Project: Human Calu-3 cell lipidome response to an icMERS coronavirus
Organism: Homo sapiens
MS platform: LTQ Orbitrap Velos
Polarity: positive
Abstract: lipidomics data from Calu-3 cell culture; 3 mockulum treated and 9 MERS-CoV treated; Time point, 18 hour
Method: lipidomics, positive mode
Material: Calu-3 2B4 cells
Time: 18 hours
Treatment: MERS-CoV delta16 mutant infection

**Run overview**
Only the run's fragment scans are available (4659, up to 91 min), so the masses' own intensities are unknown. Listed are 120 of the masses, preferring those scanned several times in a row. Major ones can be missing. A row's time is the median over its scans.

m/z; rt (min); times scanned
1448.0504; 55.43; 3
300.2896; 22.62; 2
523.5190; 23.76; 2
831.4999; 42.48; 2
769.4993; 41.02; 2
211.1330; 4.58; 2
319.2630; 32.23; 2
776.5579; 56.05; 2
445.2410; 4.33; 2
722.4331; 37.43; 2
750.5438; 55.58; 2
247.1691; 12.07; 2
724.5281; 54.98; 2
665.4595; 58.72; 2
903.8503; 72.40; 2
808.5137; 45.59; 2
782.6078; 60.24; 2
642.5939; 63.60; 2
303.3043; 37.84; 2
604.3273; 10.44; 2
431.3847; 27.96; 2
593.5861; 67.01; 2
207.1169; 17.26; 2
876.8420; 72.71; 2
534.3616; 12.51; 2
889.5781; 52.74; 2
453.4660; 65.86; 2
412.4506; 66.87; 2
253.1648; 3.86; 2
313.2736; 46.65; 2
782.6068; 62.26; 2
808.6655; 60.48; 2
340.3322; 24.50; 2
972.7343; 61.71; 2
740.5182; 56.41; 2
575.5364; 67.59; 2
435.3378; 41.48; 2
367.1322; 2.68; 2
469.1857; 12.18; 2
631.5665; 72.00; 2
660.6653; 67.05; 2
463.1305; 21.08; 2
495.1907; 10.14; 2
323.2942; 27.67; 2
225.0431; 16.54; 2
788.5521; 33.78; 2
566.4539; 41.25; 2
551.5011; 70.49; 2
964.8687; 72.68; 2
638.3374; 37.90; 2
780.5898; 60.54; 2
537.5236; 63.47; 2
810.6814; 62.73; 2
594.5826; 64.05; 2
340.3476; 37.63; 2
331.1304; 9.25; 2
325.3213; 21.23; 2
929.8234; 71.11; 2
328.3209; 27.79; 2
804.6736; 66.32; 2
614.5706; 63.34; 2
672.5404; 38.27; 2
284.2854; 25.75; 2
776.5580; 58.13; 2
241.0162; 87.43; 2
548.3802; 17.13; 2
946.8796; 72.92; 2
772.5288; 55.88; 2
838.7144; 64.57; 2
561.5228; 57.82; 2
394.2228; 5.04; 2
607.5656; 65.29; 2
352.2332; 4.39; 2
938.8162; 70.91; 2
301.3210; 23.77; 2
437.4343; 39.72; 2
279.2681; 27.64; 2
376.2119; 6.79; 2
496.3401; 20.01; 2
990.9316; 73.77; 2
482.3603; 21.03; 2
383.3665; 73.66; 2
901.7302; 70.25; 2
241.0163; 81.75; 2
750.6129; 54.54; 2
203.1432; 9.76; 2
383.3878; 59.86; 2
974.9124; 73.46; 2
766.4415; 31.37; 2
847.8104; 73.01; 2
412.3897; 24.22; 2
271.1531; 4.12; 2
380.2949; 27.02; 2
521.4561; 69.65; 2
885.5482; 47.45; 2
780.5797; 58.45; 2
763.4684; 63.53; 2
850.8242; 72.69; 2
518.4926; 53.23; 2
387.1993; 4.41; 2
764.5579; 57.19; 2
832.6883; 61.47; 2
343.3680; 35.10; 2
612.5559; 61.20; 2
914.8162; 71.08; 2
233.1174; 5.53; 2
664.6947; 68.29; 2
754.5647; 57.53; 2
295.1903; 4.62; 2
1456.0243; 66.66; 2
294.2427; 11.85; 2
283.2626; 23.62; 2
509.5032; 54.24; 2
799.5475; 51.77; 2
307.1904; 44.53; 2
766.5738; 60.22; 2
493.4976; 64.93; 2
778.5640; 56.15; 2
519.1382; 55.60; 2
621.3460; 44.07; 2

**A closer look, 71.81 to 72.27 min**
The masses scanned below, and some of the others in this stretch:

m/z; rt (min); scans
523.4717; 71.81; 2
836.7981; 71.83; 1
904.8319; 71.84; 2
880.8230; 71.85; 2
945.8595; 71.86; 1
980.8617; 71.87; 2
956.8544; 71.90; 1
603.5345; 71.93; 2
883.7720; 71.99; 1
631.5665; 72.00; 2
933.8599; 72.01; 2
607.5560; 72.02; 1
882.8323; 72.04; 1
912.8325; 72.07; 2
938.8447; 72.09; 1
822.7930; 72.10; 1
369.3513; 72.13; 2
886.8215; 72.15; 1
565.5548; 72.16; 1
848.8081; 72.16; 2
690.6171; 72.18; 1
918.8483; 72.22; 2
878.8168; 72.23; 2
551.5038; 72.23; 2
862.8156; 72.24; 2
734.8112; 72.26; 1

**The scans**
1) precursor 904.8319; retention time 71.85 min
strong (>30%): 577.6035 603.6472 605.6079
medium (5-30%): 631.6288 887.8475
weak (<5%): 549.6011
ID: Ion formula C57H110NO6+; adduct and structure open. A better scan would help confirm this.

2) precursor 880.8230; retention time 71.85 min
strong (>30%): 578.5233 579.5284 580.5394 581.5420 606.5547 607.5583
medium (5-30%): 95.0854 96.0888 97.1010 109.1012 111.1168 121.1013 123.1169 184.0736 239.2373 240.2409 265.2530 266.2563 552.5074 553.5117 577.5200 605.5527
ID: Best ion formula, uncertain: C55H108NO6+. The selected precursor is its M+2 isotope peak.

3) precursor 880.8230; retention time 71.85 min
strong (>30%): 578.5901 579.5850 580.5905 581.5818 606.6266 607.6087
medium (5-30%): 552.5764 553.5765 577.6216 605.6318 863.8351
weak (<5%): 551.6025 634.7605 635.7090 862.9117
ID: Best ion formula, uncertain: C55H108NO6+. The selected precursor is its M+2 isotope peak.

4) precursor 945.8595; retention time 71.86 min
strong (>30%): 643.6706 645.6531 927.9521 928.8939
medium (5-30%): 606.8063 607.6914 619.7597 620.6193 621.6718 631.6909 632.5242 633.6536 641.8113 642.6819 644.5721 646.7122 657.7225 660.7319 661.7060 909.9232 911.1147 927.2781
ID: Best ion formula, uncertain: C59H113N2O6+. Another ion of the same compound would help confirm this.

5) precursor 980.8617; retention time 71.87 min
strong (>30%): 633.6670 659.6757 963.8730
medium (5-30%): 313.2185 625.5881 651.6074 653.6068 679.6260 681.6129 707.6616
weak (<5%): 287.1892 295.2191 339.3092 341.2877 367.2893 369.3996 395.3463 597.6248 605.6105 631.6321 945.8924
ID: Fragments: 653.6068 C41H81O5+, 651.6074 C45H79O2+. Best ion formula, uncertain: C63H114NO6+.

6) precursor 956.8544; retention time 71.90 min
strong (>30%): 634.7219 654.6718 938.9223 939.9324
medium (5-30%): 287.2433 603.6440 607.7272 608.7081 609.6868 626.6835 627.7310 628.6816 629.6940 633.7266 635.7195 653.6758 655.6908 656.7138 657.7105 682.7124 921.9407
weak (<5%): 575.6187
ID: Best ion formula, uncertain: C61H112NO6+. The selected precursor is its M+2 isotope peak.

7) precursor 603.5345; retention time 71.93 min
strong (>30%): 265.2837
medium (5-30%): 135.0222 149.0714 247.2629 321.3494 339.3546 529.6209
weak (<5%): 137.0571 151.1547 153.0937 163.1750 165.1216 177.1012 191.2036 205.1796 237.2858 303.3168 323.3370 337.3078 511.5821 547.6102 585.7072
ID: Best ion formula, uncertain: C39H71O4+.

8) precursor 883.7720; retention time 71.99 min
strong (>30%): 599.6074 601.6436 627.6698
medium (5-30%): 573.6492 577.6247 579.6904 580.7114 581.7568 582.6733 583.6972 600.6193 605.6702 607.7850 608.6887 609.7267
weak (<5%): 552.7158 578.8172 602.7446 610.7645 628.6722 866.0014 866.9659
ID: Ion formula C55H104NaO6+; adduct and structure open. A better scan would help confirm this.

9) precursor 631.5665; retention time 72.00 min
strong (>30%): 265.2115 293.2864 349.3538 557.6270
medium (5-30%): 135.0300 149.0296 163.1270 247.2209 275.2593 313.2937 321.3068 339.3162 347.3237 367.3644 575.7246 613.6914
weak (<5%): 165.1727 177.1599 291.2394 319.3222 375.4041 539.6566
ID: Best ion formula, uncertain: C41H75O4+.

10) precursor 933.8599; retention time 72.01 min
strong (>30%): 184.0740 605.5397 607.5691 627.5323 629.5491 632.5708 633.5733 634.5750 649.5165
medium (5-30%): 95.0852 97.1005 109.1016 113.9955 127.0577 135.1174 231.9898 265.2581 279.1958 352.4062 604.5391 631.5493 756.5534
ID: By mass alone: 135.1174 C10H15+, 109.1016 C8H13+, 95.0852 C7H11+. No formula scored well. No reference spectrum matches.

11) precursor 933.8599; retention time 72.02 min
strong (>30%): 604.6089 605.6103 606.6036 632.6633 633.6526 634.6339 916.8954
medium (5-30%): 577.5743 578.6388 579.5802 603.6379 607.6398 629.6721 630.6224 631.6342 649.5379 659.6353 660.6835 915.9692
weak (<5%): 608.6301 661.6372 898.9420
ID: Best ion formula, uncertain: C58H113N2O6+. A better scan would help confirm this.

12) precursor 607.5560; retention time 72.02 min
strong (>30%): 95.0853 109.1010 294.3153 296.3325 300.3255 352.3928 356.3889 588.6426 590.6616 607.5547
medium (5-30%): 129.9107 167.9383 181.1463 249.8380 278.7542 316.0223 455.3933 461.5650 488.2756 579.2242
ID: Best ion formula, uncertain: C39H73O4+. The selected precursor is its M+2 isotope peak.

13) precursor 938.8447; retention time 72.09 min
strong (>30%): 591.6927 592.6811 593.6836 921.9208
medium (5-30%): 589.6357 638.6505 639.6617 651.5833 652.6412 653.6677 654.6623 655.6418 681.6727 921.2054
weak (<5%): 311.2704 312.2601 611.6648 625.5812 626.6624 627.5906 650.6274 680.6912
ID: Best ion formula, uncertain: C61H110NO5+. The selected precursor is its M+2 isotope peak.

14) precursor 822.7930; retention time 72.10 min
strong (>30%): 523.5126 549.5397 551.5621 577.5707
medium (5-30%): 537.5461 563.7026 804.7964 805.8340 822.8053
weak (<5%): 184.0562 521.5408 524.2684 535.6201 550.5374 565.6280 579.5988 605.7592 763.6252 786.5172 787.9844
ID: Best ion formula, uncertain: C52H104NO5+. A better scan would help confirm this. Much of the strong signal is not assigned to this ion.

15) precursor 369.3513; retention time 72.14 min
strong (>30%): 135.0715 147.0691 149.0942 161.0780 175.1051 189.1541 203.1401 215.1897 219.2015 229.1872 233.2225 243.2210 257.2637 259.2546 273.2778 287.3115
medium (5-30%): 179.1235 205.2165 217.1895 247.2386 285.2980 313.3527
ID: Ion formula C27H45+; adduct and structure open. A better scan would help confirm this. Much of the strong signal is not assigned to this ion.

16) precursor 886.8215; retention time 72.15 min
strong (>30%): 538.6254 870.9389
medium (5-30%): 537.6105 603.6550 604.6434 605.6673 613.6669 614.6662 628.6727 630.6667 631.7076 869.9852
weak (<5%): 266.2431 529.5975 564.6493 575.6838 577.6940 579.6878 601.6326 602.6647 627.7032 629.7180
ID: Best ion formula, uncertain: C57H108NO5+. A better scan would help confirm this.

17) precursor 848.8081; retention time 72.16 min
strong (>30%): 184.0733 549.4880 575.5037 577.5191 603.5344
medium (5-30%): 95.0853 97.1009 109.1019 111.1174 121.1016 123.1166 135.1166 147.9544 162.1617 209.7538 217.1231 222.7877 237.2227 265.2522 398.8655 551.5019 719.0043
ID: By mass alone: 135.1166 C10H15+, 123.1166 C9H15+, 109.1019 C8H13+, 97.1009 C7H13+, 95.0853 C7H11+. No formula scored well. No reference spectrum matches. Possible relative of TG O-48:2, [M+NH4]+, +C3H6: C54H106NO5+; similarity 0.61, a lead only.

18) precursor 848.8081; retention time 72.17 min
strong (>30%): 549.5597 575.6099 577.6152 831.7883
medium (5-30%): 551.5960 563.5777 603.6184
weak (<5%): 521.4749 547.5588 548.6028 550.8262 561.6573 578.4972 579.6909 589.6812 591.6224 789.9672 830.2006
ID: Best ion formula, uncertain: C54H106NO5+. A better scan would help confirm this.

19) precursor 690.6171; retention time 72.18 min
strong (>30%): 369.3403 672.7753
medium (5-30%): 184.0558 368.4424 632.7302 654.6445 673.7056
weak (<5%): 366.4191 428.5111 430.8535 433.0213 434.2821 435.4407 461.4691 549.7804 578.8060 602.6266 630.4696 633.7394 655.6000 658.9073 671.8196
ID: Best ion formula, uncertain: C47H80NO2+. A better scan would help confirm this.

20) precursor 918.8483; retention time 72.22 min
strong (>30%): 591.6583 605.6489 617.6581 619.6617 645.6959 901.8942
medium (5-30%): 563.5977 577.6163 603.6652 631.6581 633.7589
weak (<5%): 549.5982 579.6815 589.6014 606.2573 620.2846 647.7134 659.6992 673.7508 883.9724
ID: Best ion formula, uncertain: C58H112NO6+. Likely class: Glycerolipids.

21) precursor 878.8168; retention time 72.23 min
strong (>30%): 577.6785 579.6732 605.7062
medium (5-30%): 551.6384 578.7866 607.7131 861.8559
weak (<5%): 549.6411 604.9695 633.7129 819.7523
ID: Best ion formula, uncertain: C55H108NO6+.

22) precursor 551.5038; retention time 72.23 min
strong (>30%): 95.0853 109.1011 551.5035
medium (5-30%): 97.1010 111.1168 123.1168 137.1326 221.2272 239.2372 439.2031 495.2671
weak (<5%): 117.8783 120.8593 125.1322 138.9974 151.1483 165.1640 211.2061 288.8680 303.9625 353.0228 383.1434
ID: Fragment formulas: 239.2372 C16H31O+, 123.1168 C9H15+, 109.1011 C8H13+, 95.0853 C7H11+. Ion formula C35H67O4+; adduct and structure open. Likely class: Glycerolipids.

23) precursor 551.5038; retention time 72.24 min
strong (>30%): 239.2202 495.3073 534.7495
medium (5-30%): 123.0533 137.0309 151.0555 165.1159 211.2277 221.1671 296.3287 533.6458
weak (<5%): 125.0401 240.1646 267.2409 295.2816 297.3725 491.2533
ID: Ion formula C35H67O4+; adduct and structure open. A better scan would help confirm this.

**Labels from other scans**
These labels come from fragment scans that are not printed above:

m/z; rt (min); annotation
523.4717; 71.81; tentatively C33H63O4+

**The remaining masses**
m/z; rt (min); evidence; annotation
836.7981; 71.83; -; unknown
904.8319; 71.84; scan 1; probably C57H110NO6+
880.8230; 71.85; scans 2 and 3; perhaps an isotope peak of C55H108NO6+
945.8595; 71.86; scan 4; tentatively C59H113N2O6+
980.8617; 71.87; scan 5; tentatively C63H114NO6+
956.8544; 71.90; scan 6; perhaps an isotope peak of C61H112NO6+
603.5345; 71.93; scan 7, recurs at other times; tentatively C39H71O4+ (perhaps background, or a peak's tail)
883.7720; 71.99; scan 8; probably C55H104NaO6+
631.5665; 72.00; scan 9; tentatively C41H75O4+
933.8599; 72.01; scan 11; tentatively C58H113N2O6+
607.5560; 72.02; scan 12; perhaps an isotope peak of C39H73O4+
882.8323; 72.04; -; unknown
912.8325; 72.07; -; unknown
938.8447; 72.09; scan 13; perhaps an isotope peak of C61H110NO5+
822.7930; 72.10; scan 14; tentatively C52H104NO5+ (the spectrum may be mixed)
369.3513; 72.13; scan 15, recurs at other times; probably C27H45+ (the spectrum may be mixed) (perhaps background, or a peak's tail)
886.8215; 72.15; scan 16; tentatively C57H108NO5+
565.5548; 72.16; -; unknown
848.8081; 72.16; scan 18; tentatively C54H106NO5+
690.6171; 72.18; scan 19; tentatively C47H80NO2+
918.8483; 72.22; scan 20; tentatively C58H112NO6+
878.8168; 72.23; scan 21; tentatively C55H108NO6+
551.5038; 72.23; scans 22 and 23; C35H67O4+
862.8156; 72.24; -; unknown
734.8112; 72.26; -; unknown